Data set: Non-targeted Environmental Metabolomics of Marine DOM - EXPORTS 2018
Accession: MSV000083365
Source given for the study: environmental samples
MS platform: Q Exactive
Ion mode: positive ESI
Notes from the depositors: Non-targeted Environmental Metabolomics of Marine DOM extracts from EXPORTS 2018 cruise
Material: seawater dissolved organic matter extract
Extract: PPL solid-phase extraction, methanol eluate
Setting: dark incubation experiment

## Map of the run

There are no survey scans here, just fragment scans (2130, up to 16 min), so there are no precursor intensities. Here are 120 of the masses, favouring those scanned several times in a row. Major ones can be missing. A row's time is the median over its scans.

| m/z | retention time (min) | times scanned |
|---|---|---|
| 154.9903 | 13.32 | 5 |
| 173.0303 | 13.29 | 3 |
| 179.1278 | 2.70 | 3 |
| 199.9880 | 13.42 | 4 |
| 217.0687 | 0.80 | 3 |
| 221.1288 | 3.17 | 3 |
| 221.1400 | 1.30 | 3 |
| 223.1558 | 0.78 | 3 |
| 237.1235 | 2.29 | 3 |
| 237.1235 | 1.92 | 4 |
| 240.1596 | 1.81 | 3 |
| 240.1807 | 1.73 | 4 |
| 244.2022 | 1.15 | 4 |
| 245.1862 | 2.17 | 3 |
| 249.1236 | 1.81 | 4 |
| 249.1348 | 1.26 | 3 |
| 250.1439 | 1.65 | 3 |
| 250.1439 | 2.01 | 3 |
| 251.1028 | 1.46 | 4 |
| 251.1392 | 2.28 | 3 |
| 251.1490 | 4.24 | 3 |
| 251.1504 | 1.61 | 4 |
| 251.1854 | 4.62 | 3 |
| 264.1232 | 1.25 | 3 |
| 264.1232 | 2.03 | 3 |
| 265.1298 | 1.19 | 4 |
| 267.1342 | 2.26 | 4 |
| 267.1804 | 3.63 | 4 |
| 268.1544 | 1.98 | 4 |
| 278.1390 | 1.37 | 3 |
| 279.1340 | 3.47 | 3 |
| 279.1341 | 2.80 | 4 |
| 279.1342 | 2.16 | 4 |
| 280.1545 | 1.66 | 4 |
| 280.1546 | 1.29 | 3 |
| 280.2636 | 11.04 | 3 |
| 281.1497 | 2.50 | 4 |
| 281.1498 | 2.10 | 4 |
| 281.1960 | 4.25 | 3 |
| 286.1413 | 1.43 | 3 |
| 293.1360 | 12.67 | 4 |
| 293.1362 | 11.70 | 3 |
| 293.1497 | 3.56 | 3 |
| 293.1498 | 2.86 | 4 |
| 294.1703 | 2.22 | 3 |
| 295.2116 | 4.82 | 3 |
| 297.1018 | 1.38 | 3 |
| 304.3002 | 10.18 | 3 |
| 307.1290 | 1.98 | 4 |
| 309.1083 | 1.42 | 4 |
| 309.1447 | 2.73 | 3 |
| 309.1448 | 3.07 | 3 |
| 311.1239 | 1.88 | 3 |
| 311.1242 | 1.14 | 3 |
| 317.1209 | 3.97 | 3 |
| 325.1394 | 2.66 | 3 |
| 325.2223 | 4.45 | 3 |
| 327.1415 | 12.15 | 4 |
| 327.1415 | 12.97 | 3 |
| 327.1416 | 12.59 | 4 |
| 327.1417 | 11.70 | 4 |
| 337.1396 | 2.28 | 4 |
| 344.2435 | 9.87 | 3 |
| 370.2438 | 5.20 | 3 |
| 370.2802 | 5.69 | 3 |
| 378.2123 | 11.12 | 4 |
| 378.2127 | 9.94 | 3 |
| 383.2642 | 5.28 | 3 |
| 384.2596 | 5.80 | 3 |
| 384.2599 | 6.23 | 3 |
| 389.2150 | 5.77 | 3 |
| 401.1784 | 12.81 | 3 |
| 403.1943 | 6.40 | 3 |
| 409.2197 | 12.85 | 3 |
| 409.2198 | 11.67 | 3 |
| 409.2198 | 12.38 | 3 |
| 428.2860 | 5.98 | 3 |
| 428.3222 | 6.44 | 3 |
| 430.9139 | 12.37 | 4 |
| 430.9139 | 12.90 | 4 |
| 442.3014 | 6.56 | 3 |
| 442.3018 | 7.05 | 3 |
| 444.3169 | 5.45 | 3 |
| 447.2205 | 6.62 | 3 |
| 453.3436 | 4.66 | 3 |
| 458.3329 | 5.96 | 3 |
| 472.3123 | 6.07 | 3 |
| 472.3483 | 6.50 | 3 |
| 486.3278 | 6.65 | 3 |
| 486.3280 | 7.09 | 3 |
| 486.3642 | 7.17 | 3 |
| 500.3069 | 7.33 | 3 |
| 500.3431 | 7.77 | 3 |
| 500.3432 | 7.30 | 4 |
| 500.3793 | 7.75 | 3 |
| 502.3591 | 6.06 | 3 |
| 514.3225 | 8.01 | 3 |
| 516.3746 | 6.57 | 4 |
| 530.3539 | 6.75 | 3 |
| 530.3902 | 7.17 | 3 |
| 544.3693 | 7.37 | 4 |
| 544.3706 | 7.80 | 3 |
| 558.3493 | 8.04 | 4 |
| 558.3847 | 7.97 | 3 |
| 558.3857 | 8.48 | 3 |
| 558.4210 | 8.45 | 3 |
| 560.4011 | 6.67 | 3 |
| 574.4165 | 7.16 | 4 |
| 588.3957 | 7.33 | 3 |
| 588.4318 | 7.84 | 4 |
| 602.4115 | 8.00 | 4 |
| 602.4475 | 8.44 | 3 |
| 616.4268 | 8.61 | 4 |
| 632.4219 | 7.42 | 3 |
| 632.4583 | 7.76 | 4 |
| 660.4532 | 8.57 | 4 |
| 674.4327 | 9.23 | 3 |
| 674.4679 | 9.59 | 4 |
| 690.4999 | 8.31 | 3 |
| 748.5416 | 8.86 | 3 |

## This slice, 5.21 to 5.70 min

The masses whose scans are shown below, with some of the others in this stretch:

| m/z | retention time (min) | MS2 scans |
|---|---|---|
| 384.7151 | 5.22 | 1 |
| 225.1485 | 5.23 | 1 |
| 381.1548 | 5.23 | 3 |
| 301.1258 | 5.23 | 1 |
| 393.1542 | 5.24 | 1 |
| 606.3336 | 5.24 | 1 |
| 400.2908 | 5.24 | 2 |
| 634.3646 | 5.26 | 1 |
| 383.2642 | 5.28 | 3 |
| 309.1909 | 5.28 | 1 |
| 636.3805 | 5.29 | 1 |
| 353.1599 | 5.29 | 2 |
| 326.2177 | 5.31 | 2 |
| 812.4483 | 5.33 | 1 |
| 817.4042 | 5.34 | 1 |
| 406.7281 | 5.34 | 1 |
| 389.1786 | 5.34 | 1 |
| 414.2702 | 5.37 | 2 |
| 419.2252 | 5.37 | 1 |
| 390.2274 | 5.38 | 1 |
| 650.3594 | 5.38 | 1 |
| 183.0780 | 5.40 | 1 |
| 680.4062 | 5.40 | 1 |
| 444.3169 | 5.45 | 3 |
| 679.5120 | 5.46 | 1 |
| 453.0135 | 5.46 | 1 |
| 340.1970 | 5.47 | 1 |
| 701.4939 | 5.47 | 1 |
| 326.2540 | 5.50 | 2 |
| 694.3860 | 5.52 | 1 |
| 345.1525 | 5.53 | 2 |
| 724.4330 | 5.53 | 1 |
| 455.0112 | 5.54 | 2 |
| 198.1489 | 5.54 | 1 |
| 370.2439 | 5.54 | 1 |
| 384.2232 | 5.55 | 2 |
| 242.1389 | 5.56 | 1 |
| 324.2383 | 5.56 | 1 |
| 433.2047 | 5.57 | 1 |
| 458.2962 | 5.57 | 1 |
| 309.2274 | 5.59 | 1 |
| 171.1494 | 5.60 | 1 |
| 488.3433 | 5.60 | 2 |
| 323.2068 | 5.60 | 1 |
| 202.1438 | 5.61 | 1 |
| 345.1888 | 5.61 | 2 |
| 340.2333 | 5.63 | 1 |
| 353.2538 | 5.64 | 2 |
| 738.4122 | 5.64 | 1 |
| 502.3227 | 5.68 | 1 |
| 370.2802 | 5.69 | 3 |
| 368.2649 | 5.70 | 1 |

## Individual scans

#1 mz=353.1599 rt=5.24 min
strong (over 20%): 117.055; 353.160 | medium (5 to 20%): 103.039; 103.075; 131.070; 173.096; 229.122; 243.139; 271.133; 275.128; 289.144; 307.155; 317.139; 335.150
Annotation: Ion C18H25O7+, likely [M+H]+ of C18H24O7; structure open.

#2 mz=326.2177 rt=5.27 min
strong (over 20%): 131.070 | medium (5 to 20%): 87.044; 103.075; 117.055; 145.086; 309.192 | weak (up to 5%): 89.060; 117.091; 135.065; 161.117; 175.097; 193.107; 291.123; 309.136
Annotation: Ion C14H32NO7+, likely [M+NH4]+ of C14H28O7; structure open.

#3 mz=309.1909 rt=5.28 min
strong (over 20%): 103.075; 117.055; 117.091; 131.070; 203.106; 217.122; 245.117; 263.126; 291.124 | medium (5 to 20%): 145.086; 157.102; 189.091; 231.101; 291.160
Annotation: Comes out with scan 2, and the two masses fit one molecule, C14H28O7, as [M+NH4]+ there and [M+H]+ here. So this ion is probably C14H29O7+.

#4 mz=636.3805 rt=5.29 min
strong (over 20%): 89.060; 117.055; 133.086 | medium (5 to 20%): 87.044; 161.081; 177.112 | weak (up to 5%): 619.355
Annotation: [M+NH4]+ of C27H54O15, probably COC(=O)COCCOCCOCCOCCOCCOCCOCCOCCOCCOCCOCCOCCO. Class: Carboxylic acids and derivatives.
Candidates for C27H54O15 [M+NH4]+, with the chance of each:
- 0.74 COC(=O)COCCOCCOCCOCCOCCOCCOCCOCCOCCOCCOCCOCCO
- 0.06 O=C(O)CCOCCOCCOCCOCCOCCOCCOCCOCCOCCOCCOCCOCCO
- 0.20 something else

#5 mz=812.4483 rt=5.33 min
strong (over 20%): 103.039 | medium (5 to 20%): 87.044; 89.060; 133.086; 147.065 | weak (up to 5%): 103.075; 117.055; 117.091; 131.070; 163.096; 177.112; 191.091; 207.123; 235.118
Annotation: Small ions: 147.065 C6H11O4+, 133.086 C6H13O3+, 103.039 C4H7O3+, 89.060 C4H9O2+, 87.044 C4H7O2+.

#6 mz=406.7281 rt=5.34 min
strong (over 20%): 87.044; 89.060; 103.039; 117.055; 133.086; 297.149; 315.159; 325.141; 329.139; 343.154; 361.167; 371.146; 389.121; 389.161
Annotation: Small ions: 133.086 C6H13O3+, 117.055 C5H9O3+, 103.039 C4H7O3+, 89.060 C4H9O2+, 87.044 C4H7O2+.

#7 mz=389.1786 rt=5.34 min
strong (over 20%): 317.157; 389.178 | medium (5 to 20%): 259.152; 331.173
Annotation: Ion C16H30NaO9+, likely [M+Na]+ of C16H30O9; structure open.
Candidates for C16H30O9 [M+Na]+, with the chance of each:
- 0.15 C=COCCOCCOCCOCCOCCOCCOCC(=O)O
- 0.85 something else

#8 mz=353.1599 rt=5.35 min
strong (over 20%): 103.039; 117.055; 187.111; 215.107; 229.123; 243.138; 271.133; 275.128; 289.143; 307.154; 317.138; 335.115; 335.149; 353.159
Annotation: Ion C18H25O7+, likely [M+H]+ of C18H24O7; structure open.

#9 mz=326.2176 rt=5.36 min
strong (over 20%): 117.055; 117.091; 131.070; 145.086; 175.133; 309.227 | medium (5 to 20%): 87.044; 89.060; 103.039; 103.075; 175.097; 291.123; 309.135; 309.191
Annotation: Ion C14H32NO7+, likely [M+NH4]+ of C14H28O7; structure open.

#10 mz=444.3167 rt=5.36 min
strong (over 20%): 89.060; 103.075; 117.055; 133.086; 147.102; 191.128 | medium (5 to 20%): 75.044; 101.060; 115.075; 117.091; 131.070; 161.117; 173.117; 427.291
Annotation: Ion C20H46NO9+, likely [M+NH4]+ of C20H42O9; structure open.

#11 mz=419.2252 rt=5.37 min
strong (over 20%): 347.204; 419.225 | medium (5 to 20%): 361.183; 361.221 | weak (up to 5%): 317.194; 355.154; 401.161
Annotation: Ion C18H36NaO9+, likely [M+Na]+ of C18H36O9; structure open.

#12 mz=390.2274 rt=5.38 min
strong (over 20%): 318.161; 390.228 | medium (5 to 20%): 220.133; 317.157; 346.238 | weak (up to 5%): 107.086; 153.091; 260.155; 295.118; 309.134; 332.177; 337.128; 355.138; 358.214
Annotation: Tentative composition C22H32NO5+.

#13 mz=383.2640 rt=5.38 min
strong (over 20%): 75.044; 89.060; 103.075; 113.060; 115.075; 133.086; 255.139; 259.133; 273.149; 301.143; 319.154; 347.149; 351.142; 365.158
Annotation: Tentative composition C18H39O8+. This scan alone may not settle the call.

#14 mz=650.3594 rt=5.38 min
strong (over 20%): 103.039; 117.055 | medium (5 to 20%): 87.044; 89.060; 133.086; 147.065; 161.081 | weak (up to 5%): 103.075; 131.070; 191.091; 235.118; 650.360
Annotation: [M+NH4]+ of C27H52O16, probably COC(=O)COCCOCCOCCOCCOCCOCCOCCOCCOCCOCCOCCOCC(=O)O.
Candidates for C27H52O16 [M+NH4]+, with the chance of each:
- 0.71 COC(=O)COCCOCCOCCOCCOCCOCCOCCOCCOCCOCCOCCOCC(=O)O
- 0.29 something else

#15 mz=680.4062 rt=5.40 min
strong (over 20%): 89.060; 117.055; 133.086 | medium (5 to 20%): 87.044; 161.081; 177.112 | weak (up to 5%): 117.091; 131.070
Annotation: [M+NH4]+ of C29H58O16; best candidate, uncertain: COC(=O)COCCOCCOCCOCCOCCOCCOCCOCCOCCOCCOCCOCCOCCO. Class: Carboxylic acids and derivatives.
Candidates for C29H58O16 [M+NH4]+, with the chance of each:
- 0.69 COC(=O)COCCOCCOCCOCCOCCOCCOCCOCCOCCOCCOCCOCCOCCO
- 0.03 O=C(O)CCOCCOCCOCCOCCOCCOCCOCCOCCOCCOCCOCCOCCOCCO
- 0.28 something else

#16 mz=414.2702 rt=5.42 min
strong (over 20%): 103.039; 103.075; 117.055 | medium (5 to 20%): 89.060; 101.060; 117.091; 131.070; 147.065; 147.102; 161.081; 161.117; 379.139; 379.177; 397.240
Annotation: Comes out with scan 11, and together they fit one molecule, C18H36O9, as [M+Na]+ there and [M+NH4]+ here. That would make the ion C18H40NO9+.
Candidates for C18H36O9 [M+NH4]+, with the chance of each:
- 0.19 COC(=O)COCCOCCOCCOCCOCCOCCOC(C)C
- 0.08 CCOCCOCCOCCOCCOCCOCCOCCC(=O)OC
- 0.73 something else

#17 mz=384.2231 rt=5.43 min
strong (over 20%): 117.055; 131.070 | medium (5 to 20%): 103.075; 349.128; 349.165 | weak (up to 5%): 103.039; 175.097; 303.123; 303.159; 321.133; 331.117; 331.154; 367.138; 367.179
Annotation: Ion C16H34NO9+, likely [M+NH4]+ of C16H30O9; structure open.
Candidates for C16H30O9 [M+NH4]+, with the chance of each:
- 0.09 CCOC(=O)COCCOCCOCCOCCOCC(=O)OCC
- 0.04 COC(=O)CCOCCOCCOCCOCCOCCC(=O)OC
- 0.87 something else

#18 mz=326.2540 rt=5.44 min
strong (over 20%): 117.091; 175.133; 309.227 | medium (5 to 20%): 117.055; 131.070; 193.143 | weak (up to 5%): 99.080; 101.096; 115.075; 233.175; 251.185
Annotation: [M+NH4]+ of C15H32O6; a weak lead is PPG (5), CC(O)COC(C)COC(C)COC(C)COC(C)CO or something close to it. Class: Organooxygen compounds.
Candidates for C15H32O6 [M+NH4]+, with the chance of each:
- 0.33 PPG (5), CC(O)COC(C)COC(C)COC(C)COC(C)CO
- 0.22 OCCCOCCCOCCCOCCCOCCCO
- 0.06 CC(O)COCC(C)OCC(C)OCC(C)OCC(C)O (in silico)
- 0.04 CC(O)COC(C)COCC(C)OCC(C)OCC(C)O
- 0.03 CC(O)COCC(C)OC(C)COCC(C)OC(C)CO
- 0.32 something else

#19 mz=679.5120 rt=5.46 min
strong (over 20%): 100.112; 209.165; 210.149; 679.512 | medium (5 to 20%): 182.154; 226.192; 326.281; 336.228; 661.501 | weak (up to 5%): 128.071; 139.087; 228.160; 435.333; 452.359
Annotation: [M+H]+ of C36H66N6O6; a weak lead is O=C1CCCCC(=O)NCCCCCCNC(=O)CCCCC(=O)NCCCCCCNC(=O)CCCCC(=O)NCCCCCCN1 or something close to it.
Candidates for C36H66N6O6 [M+H]+, with the chance of each:
- 0.35 O=C1CCCCC(=O)NCCCCCCNC(=O)CCCCC(=O)NCCCCCCNC(=O)CCCCC(=O)NCCCCCCN1
- 0.65 something else

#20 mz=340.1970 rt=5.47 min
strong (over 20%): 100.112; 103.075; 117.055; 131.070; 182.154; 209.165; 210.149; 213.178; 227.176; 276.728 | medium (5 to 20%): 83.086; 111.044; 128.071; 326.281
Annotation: Ranked ion formulas (unconfirmed): C14H30NO8+, score 0.17. Small ions: 131.070 C6H11O3+, 128.071 C6H10NO2+, 117.055 C5H9O3+, 103.075 C5H11O2+, 100.112 C6H14N+.

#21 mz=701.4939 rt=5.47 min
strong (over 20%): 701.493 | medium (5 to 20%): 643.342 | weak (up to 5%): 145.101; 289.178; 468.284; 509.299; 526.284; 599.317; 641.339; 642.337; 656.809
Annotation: Appears at about the same time as scan 19, and the two masses fit one molecule, C36H66N6O6, as [M+H]+ there and [M+Na]+ here. So this ion is probably C36H66N6NaO6+.

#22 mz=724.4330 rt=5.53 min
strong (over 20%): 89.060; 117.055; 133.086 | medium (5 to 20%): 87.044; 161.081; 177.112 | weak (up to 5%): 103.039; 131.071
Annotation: Ion C31H66NO17+, likely [M+NH4]+ of C31H62O17; structure open. Class: Carboxylic acids and derivatives.
Candidates for C31H62O17 [M+NH4]+, with the chance of each:
- 0.44 COC(=O)COCCOCCOCCOCCOCCOCCOCCOCCOCCOCCOCCOCCOCCOCCO
- 0.09 O=C(O)CCOCCOCCOCCOCCOCCOCCOCCOCCOCCOCCOCCOCCOCCOCCO
- 0.47 something else

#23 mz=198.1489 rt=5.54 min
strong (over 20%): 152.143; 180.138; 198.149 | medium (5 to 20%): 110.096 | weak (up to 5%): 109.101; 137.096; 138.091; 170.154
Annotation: Composition C11H20NO2+; not identified further.

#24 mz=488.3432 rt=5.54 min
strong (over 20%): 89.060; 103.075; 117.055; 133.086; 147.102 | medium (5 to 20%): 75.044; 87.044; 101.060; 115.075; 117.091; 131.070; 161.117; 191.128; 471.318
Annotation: Ion C22H50NO10+, likely [M+NH4]+ of C22H46O10; structure open.

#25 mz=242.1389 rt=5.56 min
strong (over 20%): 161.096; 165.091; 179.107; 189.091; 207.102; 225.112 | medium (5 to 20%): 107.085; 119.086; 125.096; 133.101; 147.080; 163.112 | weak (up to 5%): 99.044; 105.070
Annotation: Composition C12H20NO4+; not identified further.

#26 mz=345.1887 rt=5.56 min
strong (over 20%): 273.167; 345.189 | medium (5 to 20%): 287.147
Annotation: Tentative composition C15H30NaO7+.

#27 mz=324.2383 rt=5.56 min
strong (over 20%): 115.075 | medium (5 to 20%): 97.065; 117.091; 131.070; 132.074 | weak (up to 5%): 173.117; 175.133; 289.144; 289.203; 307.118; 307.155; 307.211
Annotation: Ion C15H34NO6+, likely [M+NH4]+ of C15H30O6; structure open.

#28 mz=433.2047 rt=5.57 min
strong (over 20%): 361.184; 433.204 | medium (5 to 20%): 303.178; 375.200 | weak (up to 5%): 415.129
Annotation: Ranked ion formulas (unconfirmed): C18H34NaO10+, score 0.56; C24H33O5S+, score 0.30. If right, neutral C18H34O10, [M+Na]+.

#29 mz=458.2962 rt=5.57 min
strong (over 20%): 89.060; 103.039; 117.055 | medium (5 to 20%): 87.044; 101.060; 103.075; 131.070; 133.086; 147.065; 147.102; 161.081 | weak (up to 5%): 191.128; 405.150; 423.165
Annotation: Ion C20H44NO10+, likely [M+NH4]+ of C20H40O10; structure open.
Candidates for C20H40O10 [M+NH4]+, with the chance of each:
- 0.14 COC(=O)COCCOCCOCCOCCOCCOCCOCCOC(C)C
- 0.04 CCOC(=O)CCOCCOCCOCCOCCOCCOCCOCCOC
- 0.03 CCOCCOCCOCCOCCOCCOCCOCCOCCC(=O)OC
- 0.79 something else

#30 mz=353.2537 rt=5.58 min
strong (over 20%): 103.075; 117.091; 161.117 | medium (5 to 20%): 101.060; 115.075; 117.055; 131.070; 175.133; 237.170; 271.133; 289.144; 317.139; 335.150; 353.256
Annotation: Ion C17H37O7+, likely [M+H]+ of C17H36O7; structure open.

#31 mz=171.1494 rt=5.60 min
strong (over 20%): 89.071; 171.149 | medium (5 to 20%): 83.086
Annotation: Ion C9H19N2O+, likely [M+H]+ of C9H18N2O; structure open.

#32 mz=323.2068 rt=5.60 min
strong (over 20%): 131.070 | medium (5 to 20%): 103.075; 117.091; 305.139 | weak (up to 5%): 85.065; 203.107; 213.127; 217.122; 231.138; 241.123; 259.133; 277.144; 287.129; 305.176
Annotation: Ion C15H31O7+, likely [M+H]+ of C15H30O7; structure open.

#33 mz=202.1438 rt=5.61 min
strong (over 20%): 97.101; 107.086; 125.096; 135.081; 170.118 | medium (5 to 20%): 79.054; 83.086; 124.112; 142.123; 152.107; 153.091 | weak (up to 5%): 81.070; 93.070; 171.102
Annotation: Composition C10H20NO3+; not identified further. Class: Fatty Acyls.

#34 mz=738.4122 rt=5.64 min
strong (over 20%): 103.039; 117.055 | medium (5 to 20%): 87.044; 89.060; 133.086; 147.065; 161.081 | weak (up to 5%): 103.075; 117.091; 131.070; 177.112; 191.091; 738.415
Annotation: [M+NH4]+ of C31H60O18; best candidate, uncertain: COC(=O)COCCOCCOCCOCCOCCOCCOCCOCCOCCOCCOCCOCCOCCOCC(=O)O.
Candidates for C31H60O18 [M+NH4]+, with the chance of each:
- 0.54 COC(=O)COCCOCCOCCOCCOCCOCCOCCOCCOCCOCCOCCOCCOCCOCC(=O)O
- 0.46 something else

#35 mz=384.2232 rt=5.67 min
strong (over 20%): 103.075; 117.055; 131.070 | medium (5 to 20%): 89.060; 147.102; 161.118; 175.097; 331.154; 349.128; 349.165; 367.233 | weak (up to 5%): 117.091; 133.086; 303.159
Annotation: Ion C16H34NO9+, likely [M+NH4]+ of C16H30O9; structure open.
Candidates for C16H30O9 [M+NH4]+, with the chance of each:
- 0.09 CCOC(=O)COCCOCCOCCOCCOCC(=O)OCC
- 0.04 COC(=O)CCOCCOCCOCCOCCOCCC(=O)OC
- 0.87 something else

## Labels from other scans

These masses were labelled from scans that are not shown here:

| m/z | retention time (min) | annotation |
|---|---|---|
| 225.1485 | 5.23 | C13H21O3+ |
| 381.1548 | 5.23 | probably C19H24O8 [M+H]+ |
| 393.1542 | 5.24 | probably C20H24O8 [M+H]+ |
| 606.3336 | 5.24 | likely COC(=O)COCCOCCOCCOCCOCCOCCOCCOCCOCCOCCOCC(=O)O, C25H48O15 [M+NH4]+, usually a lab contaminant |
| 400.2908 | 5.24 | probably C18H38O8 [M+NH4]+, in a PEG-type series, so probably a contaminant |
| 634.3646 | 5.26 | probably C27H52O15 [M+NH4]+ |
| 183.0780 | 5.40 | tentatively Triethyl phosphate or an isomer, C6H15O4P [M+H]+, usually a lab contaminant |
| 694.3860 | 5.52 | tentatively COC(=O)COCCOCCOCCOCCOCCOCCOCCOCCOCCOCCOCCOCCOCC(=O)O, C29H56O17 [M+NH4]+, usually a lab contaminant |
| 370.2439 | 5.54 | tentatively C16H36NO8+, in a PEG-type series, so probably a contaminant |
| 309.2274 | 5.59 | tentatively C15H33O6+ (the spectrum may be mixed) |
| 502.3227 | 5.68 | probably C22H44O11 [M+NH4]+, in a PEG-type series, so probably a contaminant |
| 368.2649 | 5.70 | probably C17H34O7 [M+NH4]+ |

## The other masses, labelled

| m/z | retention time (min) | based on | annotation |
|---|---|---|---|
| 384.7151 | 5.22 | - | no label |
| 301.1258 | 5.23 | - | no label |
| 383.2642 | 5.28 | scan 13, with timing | probably [M+H]+ of the molecule that gives 400.2908 (C18H38O8), in a PEG-type series, so probably a contaminant |
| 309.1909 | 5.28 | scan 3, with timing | probably [M+H]+ of the molecule that gives 326.2177 (C14H28O7), in a PEG-type series, so probably a contaminant |
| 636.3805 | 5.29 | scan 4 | likely COC(=O)COCCOCCOCCOCCOCCOCCOCCOCCOCCOCCOCCOCCO, C27H54O15 [M+NH4]+, usually a lab contaminant |
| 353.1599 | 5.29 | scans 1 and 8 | probably C18H24O7 [M+H]+ |
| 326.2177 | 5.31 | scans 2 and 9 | probably C14H28O7 [M+NH4]+, in a PEG-type series, so probably a contaminant |
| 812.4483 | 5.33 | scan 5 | no label |
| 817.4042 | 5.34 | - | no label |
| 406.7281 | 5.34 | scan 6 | no label |
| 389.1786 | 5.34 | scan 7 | probably C16H30O9 [M+Na]+ |
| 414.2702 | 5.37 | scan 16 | probably C18H36O9 [M+NH4]+, in a PEG-type series, so probably a contaminant |
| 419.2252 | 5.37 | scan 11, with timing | probably [M+Na]+ of the molecule that gives 414.2702 (C18H36O9), in a PEG-type series, so probably a contaminant |
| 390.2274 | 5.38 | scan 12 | tentatively C22H32NO5+ |
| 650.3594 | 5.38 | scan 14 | likely COC(=O)COCCOCCOCCOCCOCCOCCOCCOCCOCCOCCOCCOCC(=O)O, C27H52O16 [M+NH4]+, usually a lab contaminant |
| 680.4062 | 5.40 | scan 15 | tentatively COC(=O)COCCOCCOCCOCCOCCOCCOCCOCCOCCOCCOCCOCCOCCO, C29H58O16 [M+NH4]+, usually a lab contaminant |
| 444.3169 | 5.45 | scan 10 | probably C20H42O9 [M+NH4]+, in a PEG-type series, so probably a contaminant |
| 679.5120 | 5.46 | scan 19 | tentatively O=C1CCCCC(=O)NCCCCCCNC(=O)CCCCC(=O)NCCCCCCNC(=O)CCCCC(=O)NCCCCCCN1 or an isomer, C36H66N6O6 [M+H]+, usually a lab contaminant |
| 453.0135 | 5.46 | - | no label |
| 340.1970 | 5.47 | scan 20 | no label |
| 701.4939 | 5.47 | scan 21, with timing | probably [M+Na]+ of the molecule that gives 679.5120 (C36H66N6O6), usually a lab contaminant |
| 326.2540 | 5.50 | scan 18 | tentatively PPG (5) or an isomer, C15H32O6 [M+NH4]+, usually a lab contaminant |
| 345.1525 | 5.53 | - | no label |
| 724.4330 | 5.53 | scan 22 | probably C31H62O17 [M+NH4]+, in a PEG-type series, so probably a contaminant |
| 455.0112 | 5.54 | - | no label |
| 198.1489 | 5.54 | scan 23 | C11H20NO2+ |
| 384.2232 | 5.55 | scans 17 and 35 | probably C16H30O9 [M+NH4]+ |
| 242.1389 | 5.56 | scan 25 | C12H20NO4+ |
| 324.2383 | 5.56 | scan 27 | probably C15H30O6 [M+NH4]+ |
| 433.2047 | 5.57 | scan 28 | no label |
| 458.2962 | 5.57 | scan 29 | probably C20H40O10 [M+NH4]+, in a PEG-type series, so probably a contaminant |
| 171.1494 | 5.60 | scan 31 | probably C9H18N2O [M+H]+ |
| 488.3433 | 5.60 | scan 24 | probably C22H46O10 [M+NH4]+, in a PEG-type series, so probably a contaminant |
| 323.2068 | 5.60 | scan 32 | probably C15H30O7 [M+H]+ |
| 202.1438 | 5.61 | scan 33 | C10H20NO3+ |
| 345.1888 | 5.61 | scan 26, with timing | probably [M+Na]+ of the molecule that gives 323.2068 (C15H30O7) |
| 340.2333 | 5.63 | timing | probably [M+NH4]+ of the molecule that gives 323.2068 (C15H30O7) |
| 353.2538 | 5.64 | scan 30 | probably C17H36O7 [M+H]+ |
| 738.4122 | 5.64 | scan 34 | tentatively COC(=O)COCCOCCOCCOCCOCCOCCOCCOCCOCCOCCOCCOCCOCCOCC(=O)O, C31H60O18 [M+NH4]+, usually a lab contaminant |
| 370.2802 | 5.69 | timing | probably [M+NH4]+ of the molecule that gives 353.2538 (C17H36O7) |

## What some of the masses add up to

- At 5.24 min, 2 masses probably come from one molecule, C18H38O8, in a PEG-type series, so probably a contaminant: 400.2908 [M+NH4]+ and 383.2642 [M+H]+.
- At 5.31 min, 2 masses probably come from one molecule, C14H28O7, in a PEG-type series, so probably a contaminant: 326.2177 [M+NH4]+ and 309.1909 [M+H]+.
- At 5.37 min, 2 masses probably come from one molecule, C18H36O9, in a PEG-type series, so probably a contaminant: 414.2702 [M+NH4]+ and 419.2252 [M+Na]+.
- At 5.46 min, 2 masses probably come from one molecule, tentatively O=C1CCCCC(=O)NCCCCCCNC(=O)CCCCC(=O)NCCCCCCNC(=O)CCCCC(=O)NCCCCCCN1 or an isomer (C36H66N6O6), usually a lab contaminant: 679.5120 [M+H]+ and 701.4939 [M+Na]+.
- At 5.60 min, 3 masses probably come from one molecule, C15H30O7: 323.2068 [M+H]+, 345.1888 [M+Na]+ and 340.2333 [M+NH4]+.
- At 5.64 min, 2 masses probably come from one molecule, C17H36O7: 353.2538 [M+H]+ and 370.2802 [M+NH4]+.